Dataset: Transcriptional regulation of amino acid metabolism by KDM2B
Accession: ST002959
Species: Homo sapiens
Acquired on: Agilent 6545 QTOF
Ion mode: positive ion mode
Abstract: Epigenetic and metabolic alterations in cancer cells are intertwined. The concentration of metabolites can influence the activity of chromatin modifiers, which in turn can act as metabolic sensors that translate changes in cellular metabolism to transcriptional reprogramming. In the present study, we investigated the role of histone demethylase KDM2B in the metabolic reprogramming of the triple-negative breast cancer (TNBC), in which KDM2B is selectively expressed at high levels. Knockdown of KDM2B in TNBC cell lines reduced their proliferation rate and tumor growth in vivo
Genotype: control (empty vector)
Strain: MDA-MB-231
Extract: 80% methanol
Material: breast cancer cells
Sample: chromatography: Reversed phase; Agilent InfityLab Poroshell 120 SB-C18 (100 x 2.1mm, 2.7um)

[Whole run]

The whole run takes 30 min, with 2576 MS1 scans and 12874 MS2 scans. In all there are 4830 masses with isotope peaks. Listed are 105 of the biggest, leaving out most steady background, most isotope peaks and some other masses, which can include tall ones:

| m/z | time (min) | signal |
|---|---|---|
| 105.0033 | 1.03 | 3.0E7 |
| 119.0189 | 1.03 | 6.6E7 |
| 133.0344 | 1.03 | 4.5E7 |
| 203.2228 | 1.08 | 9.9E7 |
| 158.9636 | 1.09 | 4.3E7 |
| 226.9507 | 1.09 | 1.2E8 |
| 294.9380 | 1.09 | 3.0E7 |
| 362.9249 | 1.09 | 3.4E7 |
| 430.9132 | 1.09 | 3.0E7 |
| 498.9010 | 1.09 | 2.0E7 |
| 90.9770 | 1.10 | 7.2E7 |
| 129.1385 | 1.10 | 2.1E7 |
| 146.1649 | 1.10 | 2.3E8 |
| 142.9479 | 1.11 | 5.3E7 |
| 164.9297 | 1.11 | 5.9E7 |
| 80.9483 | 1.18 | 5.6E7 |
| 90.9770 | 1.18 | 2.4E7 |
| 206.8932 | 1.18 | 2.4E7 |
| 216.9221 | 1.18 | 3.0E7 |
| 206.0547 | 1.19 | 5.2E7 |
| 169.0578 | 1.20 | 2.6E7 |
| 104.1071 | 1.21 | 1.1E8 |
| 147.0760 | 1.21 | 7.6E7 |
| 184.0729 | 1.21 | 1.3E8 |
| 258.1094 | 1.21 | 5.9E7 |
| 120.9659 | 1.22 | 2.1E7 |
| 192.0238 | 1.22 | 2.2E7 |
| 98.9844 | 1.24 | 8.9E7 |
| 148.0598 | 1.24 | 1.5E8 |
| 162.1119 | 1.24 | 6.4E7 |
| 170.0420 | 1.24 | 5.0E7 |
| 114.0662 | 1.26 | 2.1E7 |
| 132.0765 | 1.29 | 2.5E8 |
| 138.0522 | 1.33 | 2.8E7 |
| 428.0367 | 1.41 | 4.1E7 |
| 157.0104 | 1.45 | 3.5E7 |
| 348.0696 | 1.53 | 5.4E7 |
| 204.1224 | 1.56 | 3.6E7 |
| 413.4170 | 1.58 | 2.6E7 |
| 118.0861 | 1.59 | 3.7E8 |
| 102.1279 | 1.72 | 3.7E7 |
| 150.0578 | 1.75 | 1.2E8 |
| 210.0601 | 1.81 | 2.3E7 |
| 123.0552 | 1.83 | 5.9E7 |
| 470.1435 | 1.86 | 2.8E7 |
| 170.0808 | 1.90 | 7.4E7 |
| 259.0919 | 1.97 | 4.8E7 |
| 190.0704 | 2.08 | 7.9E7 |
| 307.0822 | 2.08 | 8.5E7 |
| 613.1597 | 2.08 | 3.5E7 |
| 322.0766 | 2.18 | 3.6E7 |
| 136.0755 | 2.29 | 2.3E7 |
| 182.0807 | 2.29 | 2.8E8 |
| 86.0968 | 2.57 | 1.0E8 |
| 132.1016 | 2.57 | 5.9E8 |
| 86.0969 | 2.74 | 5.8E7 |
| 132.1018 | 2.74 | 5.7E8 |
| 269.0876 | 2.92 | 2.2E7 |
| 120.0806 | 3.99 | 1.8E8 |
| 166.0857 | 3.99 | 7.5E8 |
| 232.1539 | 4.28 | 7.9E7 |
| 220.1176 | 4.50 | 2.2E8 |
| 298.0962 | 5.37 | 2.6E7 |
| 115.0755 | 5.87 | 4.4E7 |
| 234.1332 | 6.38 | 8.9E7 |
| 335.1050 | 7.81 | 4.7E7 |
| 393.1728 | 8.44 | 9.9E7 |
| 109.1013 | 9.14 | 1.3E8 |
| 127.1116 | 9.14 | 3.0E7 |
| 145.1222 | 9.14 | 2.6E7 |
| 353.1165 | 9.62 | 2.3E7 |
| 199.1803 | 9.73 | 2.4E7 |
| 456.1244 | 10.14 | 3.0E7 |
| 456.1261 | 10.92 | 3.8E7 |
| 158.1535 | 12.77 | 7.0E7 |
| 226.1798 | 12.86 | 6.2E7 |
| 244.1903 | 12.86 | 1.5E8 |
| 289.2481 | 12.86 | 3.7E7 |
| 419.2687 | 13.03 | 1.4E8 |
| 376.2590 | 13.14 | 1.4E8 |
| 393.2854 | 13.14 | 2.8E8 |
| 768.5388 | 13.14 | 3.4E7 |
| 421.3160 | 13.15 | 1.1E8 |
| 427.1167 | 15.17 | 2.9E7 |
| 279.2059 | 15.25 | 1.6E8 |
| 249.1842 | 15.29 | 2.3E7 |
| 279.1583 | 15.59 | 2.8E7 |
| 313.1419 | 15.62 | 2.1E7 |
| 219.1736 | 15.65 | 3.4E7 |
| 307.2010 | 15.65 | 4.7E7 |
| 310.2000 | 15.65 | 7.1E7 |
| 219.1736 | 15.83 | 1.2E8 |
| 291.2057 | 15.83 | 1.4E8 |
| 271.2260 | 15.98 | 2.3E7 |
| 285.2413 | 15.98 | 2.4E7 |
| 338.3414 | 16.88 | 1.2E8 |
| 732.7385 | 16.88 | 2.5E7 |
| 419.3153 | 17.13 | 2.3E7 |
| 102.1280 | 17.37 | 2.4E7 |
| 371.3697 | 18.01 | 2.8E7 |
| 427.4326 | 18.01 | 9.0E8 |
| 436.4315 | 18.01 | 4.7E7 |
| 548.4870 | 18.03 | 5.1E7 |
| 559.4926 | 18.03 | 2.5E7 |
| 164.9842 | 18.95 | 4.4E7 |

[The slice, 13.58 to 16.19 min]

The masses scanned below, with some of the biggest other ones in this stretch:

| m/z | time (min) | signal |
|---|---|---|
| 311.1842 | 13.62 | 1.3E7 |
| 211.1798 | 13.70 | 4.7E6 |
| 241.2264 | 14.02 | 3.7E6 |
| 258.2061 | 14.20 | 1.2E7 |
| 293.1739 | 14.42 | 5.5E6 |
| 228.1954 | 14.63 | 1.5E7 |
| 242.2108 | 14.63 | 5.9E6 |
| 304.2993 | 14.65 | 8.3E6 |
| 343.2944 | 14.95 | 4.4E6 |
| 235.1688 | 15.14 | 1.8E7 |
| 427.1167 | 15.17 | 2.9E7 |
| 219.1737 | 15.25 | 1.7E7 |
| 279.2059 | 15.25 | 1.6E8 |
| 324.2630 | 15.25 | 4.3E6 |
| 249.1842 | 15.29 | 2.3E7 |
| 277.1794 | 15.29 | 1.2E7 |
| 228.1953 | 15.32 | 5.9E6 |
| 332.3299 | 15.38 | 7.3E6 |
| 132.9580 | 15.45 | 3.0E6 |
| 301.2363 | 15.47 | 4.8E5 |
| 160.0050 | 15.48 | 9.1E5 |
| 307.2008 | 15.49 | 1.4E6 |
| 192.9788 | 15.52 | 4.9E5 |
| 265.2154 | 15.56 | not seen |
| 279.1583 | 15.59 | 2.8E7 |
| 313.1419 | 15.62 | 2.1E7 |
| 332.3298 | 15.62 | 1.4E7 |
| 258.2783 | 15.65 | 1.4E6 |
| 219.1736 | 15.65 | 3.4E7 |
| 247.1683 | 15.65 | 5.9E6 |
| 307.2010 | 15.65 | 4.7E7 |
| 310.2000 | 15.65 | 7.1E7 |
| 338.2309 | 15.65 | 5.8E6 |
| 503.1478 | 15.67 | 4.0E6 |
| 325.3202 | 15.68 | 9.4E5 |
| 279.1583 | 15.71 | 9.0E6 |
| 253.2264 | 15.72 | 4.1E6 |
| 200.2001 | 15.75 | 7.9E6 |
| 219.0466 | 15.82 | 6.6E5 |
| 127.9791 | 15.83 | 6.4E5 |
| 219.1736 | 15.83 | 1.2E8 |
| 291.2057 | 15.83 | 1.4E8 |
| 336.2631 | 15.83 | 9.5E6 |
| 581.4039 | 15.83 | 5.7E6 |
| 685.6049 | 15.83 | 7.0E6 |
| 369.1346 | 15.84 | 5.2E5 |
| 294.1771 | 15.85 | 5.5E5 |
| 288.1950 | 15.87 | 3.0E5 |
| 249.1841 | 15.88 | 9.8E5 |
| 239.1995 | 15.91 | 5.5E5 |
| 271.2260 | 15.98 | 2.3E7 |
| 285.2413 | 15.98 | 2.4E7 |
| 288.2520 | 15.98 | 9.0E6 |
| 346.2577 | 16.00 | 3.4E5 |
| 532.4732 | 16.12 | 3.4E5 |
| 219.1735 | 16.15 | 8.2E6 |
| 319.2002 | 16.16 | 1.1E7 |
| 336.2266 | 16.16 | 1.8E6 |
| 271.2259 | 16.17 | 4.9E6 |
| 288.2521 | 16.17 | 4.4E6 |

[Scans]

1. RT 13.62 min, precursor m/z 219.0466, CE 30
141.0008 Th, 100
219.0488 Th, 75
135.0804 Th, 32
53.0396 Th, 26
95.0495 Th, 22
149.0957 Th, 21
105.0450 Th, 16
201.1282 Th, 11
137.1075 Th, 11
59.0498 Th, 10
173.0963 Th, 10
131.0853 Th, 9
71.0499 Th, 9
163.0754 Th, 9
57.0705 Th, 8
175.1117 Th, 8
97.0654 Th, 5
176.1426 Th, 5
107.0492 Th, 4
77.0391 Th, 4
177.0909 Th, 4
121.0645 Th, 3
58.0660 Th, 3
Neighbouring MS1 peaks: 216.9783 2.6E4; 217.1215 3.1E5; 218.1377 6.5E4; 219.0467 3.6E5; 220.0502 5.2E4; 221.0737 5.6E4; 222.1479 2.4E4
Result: [M+H]+ of C12H10O2S, probably Diphenylsulfone, O=S(=O)(c1ccccc1)c1ccccc1. Likely class: Benzene and substituted derivatives.
Structure candidates for C12H10O2S [M+H]+, most likely first:
Diphenylsulfone, O=S(=O)(c1ccccc1)c1ccccc1: 0.87
other: 0.13
Peaks:
219.0488 = C12H11O2S+ precursor
141.0008 = C6H5O2S+ from *S(=O)(=O)c1ccccc1
131.0853 = C10H11+ loss of C2O2S
95.0495 = C6H7O+
77.0391 = C6H5+ phenyl
71.0499 = C4H7O+
53.0396 = C4H5+

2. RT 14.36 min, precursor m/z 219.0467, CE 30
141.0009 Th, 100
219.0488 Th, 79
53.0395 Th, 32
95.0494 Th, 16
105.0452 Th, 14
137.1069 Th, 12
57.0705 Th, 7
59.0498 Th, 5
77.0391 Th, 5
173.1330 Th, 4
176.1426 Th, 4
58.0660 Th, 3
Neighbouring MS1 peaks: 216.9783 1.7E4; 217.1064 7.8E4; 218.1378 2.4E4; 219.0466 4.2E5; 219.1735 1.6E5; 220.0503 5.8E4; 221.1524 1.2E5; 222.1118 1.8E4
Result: [M+H]+ of C12H10O2S: Diphenylsulfone, O=S(=O)(c1ccccc1)c1ccccc1. Likely class: Benzene and substituted derivatives.
Structure candidates for C12H10O2S [M+H]+, most likely first:
Diphenylsulfone, O=S(=O)(c1ccccc1)c1ccccc1: 0.91
other: 0.09
Peaks:
219.0488 = C12H11O2S+ precursor
141.0009 = C6H5O2S+ from *S(=O)(=O)c1ccccc1
95.0494 = C6H7O+
77.0391 = C6H5+ phenyl
53.0395 = C4H5+

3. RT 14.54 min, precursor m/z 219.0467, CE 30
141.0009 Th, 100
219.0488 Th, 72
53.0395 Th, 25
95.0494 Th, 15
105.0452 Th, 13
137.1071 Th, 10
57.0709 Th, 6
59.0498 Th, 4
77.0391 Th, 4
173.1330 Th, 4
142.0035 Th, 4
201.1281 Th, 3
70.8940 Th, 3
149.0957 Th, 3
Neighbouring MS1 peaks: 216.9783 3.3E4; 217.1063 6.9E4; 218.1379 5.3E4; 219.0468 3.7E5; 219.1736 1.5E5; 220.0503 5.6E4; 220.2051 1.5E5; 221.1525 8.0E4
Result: [M+H]+ of C12H10O2S: Diphenylsulfone, O=S(=O)(c1ccccc1)c1ccccc1.
Structure candidates for C12H10O2S [M+H]+, most likely first:
Diphenylsulfone, O=S(=O)(c1ccccc1)c1ccccc1: 0.92
other: 0.08
Peaks:
219.0488 = C12H11O2S+ precursor
141.0009 = C6H5O2S+ from *S(=O)(=O)c1ccccc1
95.0494 = C6H7O+
77.0391 = C6H5+ phenyl
53.0395 = C4H5+

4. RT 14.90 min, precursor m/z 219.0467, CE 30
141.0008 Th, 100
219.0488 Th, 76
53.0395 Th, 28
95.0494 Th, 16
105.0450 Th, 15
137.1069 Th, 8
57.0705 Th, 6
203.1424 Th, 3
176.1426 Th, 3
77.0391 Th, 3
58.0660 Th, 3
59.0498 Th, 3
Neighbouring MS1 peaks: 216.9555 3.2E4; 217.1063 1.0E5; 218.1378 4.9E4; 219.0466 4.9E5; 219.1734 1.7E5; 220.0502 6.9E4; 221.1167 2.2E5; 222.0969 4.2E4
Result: [M+H]+ of C12H10O2S: Diphenylsulfone, O=S(=O)(c1ccccc1)c1ccccc1.
Structure candidates for C12H10O2S [M+H]+, most likely first:
Diphenylsulfone, O=S(=O)(c1ccccc1)c1ccccc1: 0.91
other: 0.09
Peaks:
219.0488 = C12H11O2S+ precursor
141.0008 = C6H5O2S+ from *S(=O)(=O)c1ccccc1
95.0494 = C6H7O+
53.0395 = C4H5+

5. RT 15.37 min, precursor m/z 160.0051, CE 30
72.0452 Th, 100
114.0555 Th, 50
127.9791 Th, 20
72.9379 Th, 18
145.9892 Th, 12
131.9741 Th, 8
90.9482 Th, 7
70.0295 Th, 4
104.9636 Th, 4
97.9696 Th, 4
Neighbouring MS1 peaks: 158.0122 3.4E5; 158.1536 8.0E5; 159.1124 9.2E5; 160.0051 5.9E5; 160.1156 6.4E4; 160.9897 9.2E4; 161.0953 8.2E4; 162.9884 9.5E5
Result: Reads as inorganic or metal-containing ion.

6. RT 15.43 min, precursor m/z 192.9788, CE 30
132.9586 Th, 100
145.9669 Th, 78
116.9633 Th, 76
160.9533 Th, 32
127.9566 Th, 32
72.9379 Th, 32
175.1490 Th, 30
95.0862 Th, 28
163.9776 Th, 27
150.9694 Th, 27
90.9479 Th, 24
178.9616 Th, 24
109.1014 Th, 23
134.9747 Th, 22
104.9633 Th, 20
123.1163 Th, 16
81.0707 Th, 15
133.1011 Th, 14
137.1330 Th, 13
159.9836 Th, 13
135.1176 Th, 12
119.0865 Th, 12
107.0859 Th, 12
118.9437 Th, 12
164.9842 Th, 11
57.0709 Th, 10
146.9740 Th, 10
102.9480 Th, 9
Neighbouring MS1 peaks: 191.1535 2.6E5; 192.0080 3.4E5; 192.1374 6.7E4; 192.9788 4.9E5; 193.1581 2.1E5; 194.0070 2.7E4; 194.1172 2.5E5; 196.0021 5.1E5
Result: Reads as inorganic or metal-containing ion.

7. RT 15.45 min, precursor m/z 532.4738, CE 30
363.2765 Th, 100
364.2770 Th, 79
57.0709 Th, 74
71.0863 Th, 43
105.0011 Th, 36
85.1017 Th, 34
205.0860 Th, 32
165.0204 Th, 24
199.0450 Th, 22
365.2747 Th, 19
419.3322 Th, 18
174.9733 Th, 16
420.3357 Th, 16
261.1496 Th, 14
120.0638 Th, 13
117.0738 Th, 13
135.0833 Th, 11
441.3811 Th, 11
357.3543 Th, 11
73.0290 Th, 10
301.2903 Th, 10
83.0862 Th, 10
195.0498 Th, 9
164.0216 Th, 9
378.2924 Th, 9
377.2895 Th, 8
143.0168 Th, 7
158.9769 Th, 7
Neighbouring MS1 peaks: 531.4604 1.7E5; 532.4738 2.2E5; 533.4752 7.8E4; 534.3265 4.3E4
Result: Small ions: 85.1017 C6H13+, 83.0862 C6H11+, 73.0290 C3H5O2+.

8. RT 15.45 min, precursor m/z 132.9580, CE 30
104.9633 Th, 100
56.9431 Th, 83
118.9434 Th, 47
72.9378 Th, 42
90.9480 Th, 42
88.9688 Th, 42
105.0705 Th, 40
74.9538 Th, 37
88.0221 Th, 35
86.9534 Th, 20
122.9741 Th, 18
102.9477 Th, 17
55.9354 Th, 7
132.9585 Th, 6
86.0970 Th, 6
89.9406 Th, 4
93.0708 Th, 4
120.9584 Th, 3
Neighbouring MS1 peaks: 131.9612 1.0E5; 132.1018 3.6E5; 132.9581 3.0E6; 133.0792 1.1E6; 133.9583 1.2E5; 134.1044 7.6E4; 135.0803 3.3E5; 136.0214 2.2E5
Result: Reads as inorganic or metal-containing ion.

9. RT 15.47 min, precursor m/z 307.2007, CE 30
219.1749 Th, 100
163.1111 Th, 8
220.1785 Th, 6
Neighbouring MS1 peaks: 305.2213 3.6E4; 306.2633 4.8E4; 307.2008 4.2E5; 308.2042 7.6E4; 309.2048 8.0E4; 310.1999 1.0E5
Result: Best formula C17H26N2O3 as [M+H]+; not identified further.
Peaks:
219.1749 = C15H23O+ loss of C2H4N2O2

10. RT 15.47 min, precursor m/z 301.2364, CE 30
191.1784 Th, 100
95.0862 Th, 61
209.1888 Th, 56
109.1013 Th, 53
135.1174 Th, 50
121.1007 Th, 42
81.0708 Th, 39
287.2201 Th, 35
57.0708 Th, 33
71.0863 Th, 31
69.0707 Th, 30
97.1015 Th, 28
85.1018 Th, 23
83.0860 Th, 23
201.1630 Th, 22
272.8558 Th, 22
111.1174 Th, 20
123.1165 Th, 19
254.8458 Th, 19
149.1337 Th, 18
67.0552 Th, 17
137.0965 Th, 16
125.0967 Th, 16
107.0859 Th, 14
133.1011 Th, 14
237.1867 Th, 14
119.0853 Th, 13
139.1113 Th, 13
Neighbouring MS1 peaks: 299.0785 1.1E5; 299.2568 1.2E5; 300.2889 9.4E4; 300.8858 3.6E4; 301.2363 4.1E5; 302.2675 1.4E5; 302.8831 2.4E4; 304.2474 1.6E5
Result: C17H33O4+; most likely C17H32O4 as [M+H]+. No structure assigned. Likely class: Fatty Acyls.
Structure candidates for C17H32O4 [M+H]+, most likely first:
Dimethyl Pentadecanedioate, COC(=O)CCCCCCCCCCCCCC(=O)OC: 0.15
other: 0.85
Peaks:
237.1867 = C15H25O2+
149.1337 = C11H17+
139.1113 = C9H15O+
137.0965 = C9H13O+
135.1174 = C10H15+
133.1011 = C10H13+
125.0967 = C8H13O+
123.1165 = C9H15+
121.1007 = C9H13+
119.0853 = C9H11+
111.1174 = C8H15+
109.1013 = C8H13+
107.0859 = C8H11+
97.1015 = C7H13+
95.0862 = C7H11+
85.1018 = C6H13+
83.0860 = C6H11+
81.0708 = C6H9+
71.0863 = C5H11+
69.0707 = C5H9+
67.0552 = C5H7+
57.0708 = C4H9+

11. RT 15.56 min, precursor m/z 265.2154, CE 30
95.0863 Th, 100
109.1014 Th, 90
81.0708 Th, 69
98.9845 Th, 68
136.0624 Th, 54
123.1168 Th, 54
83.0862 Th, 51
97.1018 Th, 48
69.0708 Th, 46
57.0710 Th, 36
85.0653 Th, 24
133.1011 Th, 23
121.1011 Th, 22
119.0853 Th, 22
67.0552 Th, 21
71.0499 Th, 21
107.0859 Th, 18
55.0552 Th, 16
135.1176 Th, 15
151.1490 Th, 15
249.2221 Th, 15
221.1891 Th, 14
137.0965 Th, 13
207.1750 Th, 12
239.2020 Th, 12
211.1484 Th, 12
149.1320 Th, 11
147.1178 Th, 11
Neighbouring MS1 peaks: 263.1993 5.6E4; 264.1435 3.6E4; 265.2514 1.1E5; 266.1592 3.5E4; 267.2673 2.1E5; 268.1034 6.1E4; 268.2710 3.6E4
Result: Ion formula C17H29O2+; adduct and structure open.
Structure candidates for C17H28O2 [M+H]+, most likely first:
3,7,11-Trimethyl-2,6,10-dodecatrienyl acetate, CC(=O)OCC=C(C)CCC=C(C)CCC=C(C)C: 0.40
other: 0.60
Peaks:
239.2020 = C15H27O2+ loss of C2H2
207.1750 = C14H23O+ loss of C3H6O
151.1490 = C11H19+
149.1320 = C11H17+
147.1178 = C11H15+
137.0965 = C9H13O+
135.1176 = C10H15+
133.1011 = C10H13+
123.1168 = C9H15+
121.1011 = C9H13+
119.0853 = C9H11+
109.1014 = C8H13+
107.0859 = C8H11+
97.1018 = C7H13+
95.0863 = C7H11+
85.0653 = C5H9O+
83.0862 = C6H11+
81.0708 = C6H9+
71.0499 = C4H7O+
69.0708 = C5H9+
67.0552 = C5H7+
57.0710 = C4H9+
55.0552 = C4H7+

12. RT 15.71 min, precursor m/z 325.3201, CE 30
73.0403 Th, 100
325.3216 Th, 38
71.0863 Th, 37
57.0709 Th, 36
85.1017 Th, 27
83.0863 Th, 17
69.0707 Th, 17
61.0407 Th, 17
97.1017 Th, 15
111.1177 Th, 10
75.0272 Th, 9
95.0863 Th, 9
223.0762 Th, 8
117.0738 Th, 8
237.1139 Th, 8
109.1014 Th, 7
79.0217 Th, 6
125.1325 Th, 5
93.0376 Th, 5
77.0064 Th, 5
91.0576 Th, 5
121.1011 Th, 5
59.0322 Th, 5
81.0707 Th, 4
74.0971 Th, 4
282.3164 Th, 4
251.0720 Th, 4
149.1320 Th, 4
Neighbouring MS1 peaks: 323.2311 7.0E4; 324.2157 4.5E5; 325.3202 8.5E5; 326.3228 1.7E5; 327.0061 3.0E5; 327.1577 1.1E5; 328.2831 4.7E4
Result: Ion formula C20H41N2O+; adduct and structure open. Another ion of the same compound would help confirm this.
Peaks:
325.3216 = C20H41N2O+ precursor
282.3164 = C19H40N+ loss of HNCO
149.1320 = C11H17+
125.1325 = C9H17+
121.1011 = C9H13+
111.1177 = C8H15+
109.1014 = C8H13+
97.1017 = C7H13+
95.0863 = C7H11+
85.1017 = C6H13+
83.0863 = C6H11+
81.0707 = C6H9+
74.0971 = C4H12N+
73.0403 = C2H5N2O+
71.0863 = C5H11+
69.0707 = C5H9+
57.0709 = C4H9+

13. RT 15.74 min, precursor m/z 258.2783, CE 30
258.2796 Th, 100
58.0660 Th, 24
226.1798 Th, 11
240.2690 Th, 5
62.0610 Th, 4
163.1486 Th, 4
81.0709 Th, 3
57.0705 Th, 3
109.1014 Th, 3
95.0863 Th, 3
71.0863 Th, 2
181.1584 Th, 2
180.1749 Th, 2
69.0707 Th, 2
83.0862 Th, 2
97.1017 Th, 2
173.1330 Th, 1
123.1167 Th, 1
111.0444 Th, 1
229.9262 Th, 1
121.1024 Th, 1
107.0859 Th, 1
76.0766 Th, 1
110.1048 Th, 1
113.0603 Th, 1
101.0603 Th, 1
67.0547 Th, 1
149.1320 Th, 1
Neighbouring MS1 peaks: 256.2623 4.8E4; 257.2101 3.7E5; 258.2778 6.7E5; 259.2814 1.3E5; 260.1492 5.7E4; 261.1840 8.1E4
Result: Ion formula C16H36NO+; adduct and structure open.
Peaks:
258.2796 = C16H36NO+ precursor
240.2690 = C16H34N+ loss of H2O
123.1167 = C9H15+
109.1014 = C8H13+
97.1017 = C7H13+
95.0863 = C7H11+
83.0862 = C6H11+
81.0709 = C6H9+
76.0766 = C3H10NO+
71.0863 = C5H11+
69.0707 = C5H9+
62.0610 = C2H8NO+
58.0660 = C3H8N+
57.0705 = C4H9+

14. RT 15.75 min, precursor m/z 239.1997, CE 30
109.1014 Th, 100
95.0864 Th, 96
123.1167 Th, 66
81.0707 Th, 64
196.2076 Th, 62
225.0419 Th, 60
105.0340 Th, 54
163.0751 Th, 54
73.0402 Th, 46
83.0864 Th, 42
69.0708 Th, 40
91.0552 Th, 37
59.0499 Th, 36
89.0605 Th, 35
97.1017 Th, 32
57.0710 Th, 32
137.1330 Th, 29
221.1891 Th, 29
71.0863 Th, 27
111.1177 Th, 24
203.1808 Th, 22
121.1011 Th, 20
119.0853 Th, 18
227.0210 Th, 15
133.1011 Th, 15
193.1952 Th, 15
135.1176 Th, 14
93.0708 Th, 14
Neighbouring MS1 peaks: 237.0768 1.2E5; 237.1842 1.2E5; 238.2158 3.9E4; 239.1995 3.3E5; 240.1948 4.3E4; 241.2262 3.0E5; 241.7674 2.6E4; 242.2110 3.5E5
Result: C15H27O2+; most likely C15H26O2 as [M+H]+. No structure assigned.
Peaks:
203.1808 = C15H23+ loss of 2 H2O
193.1952 = C14H25+ loss of CH2O2
137.1330 = C10H17+
135.1176 = C10H15+
123.1167 = C9H15+
121.1011 = C9H13+
119.0853 = C9H11+
111.1177 = C8H15+
109.1014 = C8H13+
97.1017 = C7H13+
95.0864 = C7H11+
93.0708 = C7H9+
91.0552 = C7H7+
83.0864 = C6H11+
81.0707 = C6H9+
71.0863 = C5H11+
69.0708 = C5H9+
59.0499 = C3H7O+
57.0710 = C4H9+

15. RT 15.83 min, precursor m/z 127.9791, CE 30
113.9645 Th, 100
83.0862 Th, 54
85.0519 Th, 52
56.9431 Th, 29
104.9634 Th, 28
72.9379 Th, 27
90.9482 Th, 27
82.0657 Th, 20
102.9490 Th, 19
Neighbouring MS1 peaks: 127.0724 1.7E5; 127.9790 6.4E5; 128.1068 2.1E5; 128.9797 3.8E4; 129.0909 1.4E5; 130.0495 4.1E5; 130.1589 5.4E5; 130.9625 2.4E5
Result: Reads as inorganic or metal-containing ion.

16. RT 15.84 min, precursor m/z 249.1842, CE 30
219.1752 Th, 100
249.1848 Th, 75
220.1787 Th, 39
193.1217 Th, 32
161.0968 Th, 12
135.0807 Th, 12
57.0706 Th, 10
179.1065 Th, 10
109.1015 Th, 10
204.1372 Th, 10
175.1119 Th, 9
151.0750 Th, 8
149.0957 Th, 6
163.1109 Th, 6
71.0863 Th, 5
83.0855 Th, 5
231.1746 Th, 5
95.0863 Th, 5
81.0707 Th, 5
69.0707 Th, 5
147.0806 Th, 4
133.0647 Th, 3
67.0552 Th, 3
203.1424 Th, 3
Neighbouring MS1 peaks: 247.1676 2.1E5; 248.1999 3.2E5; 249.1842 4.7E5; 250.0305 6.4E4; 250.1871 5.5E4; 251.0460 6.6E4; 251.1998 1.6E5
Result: C16H25O2+; most likely C16H24O2 as [M+H]+. No structure assigned.
Peaks:
249.1848 = C16H25O2+ precursor
231.1746 = C16H23O+ loss of H2O
219.1752 = C15H23O+ loss of CH2O
179.1065 = C11H15O2+ loss of C5H10
175.1119 = C12H15O+ loss of C4H10O
161.0968 = C11H13O+ loss of C5H12O
151.0750 = C9H11O2+ loss of C7H14
149.0957 = C10H13O+
147.0806 = C10H11O+
135.0807 = C9H11O+
109.1015 = C8H13+
95.0863 = C7H11+
83.0855 = C6H11+
81.0707 = C6H9+
71.0863 = C5H11+
69.0707 = C5H9+
57.0706 = C4H9+

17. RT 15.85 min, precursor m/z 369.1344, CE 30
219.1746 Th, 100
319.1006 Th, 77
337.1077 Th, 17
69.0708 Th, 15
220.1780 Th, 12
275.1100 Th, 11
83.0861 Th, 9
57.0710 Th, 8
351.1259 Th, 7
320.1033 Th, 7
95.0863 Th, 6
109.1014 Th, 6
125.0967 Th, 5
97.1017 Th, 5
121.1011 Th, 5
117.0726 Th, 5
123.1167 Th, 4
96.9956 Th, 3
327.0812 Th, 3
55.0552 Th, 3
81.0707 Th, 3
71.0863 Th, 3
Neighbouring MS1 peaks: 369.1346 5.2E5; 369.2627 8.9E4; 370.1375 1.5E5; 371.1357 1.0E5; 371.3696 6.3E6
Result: Tentative formulas, best first: C18H25O6S+ 0.09. Small ions: 125.0967 C8H13O+, 121.1011 C9H13+, 109.1014 C8H13+, 97.1017 C7H13+, 95.0863 C7H11+, 83.0861 C6H11+.

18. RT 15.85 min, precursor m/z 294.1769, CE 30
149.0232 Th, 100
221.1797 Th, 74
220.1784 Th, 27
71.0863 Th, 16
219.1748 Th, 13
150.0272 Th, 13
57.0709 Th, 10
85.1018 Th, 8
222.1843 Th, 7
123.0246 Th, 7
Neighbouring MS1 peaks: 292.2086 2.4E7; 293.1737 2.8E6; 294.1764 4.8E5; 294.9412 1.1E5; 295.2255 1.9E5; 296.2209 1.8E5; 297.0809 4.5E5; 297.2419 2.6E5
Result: C17H25O4+; most likely C17H24O4 as [M+H]+. No structure assigned. What was isolated is the M+1 isotope of that ion.

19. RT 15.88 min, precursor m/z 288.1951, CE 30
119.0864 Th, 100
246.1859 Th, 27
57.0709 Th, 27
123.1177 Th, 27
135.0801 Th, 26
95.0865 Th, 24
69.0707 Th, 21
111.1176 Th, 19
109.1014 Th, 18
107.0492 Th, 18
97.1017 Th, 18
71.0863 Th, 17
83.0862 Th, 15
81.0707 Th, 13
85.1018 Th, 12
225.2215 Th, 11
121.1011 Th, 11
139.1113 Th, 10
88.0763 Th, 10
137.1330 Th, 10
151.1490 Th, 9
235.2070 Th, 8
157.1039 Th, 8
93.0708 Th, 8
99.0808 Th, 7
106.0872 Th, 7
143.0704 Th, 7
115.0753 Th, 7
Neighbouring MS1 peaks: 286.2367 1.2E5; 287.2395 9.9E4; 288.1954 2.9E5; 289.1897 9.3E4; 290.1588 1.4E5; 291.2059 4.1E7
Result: Ion formula C18H26NO2+; adduct and structure open.
Peaks:
246.1859 = C16H24NO+ loss of C2H2O
151.1490 = C11H19+
139.1113 = C9H15O+
137.1330 = C10H17+
135.0801 = C9H11O+
123.1177 = C9H15+
121.1011 = C9H13+
119.0864 = C9H11+
115.0753 = C6H11O2+
111.1176 = C8H15+
109.1014 = C8H13+
107.0492 = C7H7O+
99.0808 = C6H11O+
97.1017 = C7H13+
95.0865 = C7H11+
93.0708 = C7H9+
85.1018 = C6H13+
83.0862 = C6H11+
81.0707 = C6H9+
71.0863 = C5H11+
69.0707 = C5H9+
57.0709 = C4H9+

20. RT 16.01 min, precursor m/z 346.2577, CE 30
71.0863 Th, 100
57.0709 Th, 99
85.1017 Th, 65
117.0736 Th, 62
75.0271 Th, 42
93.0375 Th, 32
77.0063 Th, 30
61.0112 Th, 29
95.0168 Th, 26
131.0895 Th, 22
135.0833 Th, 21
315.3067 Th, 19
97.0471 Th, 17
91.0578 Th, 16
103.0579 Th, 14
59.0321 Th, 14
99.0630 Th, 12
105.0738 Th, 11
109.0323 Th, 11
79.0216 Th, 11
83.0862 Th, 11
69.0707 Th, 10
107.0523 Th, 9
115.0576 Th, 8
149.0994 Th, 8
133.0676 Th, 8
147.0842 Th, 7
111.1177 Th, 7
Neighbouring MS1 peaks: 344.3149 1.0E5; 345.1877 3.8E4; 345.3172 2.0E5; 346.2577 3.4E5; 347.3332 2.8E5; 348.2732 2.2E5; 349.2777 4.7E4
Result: Ion formula probably C18H36NO5+. Some main peaks are unassigned, so the spectrum may be mixed.

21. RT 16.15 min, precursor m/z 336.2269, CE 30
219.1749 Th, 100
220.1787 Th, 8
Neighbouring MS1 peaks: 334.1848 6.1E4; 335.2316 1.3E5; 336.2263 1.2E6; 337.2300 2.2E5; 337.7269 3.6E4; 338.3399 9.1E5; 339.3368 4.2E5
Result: C18H30N3O3+ fits the precursor's mass; [M+H]+ of C18H29N3O3. Structure not assigned.
Peaks:
219.1749 = C15H23O+

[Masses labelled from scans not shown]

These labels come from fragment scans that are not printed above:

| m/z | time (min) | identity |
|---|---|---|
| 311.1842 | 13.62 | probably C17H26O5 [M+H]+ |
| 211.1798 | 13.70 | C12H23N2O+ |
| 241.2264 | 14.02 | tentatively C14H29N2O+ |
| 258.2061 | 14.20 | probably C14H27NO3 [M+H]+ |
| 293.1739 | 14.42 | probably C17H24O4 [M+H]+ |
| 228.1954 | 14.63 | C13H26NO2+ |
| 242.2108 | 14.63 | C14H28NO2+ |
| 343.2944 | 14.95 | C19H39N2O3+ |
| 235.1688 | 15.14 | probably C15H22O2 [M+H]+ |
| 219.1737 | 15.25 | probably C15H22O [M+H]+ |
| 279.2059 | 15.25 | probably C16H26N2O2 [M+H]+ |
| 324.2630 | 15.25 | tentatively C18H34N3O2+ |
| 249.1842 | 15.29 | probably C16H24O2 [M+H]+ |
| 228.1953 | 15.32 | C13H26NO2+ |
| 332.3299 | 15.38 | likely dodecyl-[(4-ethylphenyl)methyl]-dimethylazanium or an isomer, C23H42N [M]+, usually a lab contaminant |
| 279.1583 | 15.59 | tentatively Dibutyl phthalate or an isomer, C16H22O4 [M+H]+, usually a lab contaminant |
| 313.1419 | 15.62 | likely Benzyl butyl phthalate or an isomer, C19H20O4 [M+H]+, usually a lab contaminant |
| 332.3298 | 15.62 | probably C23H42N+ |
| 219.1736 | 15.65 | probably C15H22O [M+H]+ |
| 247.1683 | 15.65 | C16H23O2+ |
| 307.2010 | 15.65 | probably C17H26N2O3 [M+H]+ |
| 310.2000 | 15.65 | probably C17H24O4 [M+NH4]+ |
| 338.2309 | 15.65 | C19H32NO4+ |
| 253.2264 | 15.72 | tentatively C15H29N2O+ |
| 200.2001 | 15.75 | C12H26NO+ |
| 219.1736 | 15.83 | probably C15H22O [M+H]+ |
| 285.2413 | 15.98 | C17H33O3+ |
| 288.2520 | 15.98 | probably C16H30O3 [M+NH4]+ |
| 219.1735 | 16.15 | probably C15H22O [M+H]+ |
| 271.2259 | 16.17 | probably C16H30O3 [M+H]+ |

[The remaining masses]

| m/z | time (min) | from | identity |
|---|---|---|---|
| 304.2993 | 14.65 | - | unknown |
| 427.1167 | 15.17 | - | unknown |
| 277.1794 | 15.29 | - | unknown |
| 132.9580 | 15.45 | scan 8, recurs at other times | probably an inorganic or metal-containing ion (perhaps background, or a peak's tail) |
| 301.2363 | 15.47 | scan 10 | probably C17H32O4 [M+H]+ |
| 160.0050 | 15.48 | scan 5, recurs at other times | probably an inorganic or metal-containing ion (perhaps background, or a peak's tail) |
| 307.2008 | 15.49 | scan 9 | probably C17H26N2O3 [M+H]+ |
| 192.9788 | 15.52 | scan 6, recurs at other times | probably an inorganic or metal-containing ion (perhaps background, or a peak's tail) |
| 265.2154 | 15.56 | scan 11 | C17H29O2+ (not in the survey scan, so doubtful) |
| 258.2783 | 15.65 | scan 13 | C16H36NO+ |
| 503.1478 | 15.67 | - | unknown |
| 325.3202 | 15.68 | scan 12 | probably C20H41N2O+ |
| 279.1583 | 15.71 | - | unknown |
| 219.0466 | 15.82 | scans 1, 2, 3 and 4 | likely Diphenylsulfone, C12H10O2S [M+H]+, usually a lab contaminant |
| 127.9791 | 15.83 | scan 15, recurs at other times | probably an inorganic or metal-containing ion (perhaps background, or a peak's tail) |
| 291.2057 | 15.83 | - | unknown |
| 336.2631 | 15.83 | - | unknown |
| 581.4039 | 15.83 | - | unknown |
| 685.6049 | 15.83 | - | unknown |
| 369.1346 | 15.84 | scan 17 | unknown |
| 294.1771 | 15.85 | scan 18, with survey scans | probably an isotope peak of 293.1738 |
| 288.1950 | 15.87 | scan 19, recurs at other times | C18H26NO2+ (perhaps background, or a peak's tail) |
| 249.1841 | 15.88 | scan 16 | probably C16H24O2 [M+H]+ |
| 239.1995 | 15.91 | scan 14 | probably C15H26O2 [M+H]+ |
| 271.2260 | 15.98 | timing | probably [M+H]+ of the molecule that gives 288.2520 (C16H30O3) |
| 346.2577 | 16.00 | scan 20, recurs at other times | tentatively C18H36NO5+ (the spectrum may be mixed) (perhaps background, or a peak's tail) |
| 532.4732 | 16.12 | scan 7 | unknown |
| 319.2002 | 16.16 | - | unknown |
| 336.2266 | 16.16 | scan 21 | probably C18H29N3O3 [M+H]+ |
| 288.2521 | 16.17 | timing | probably [M+NH4]+ of the molecule that gives 271.2259 (C16H30O3) |

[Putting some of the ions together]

- At 15.98 min, 2 masses probably come from one molecule, C16H30O3: 288.2520 [M+NH4]+ and 271.2260 [M+H]+.
- At 16.17 min, 2 masses probably come from one molecule, C16H30O3: 271.2259 [M+H]+ and 288.2521 [M+NH4]+.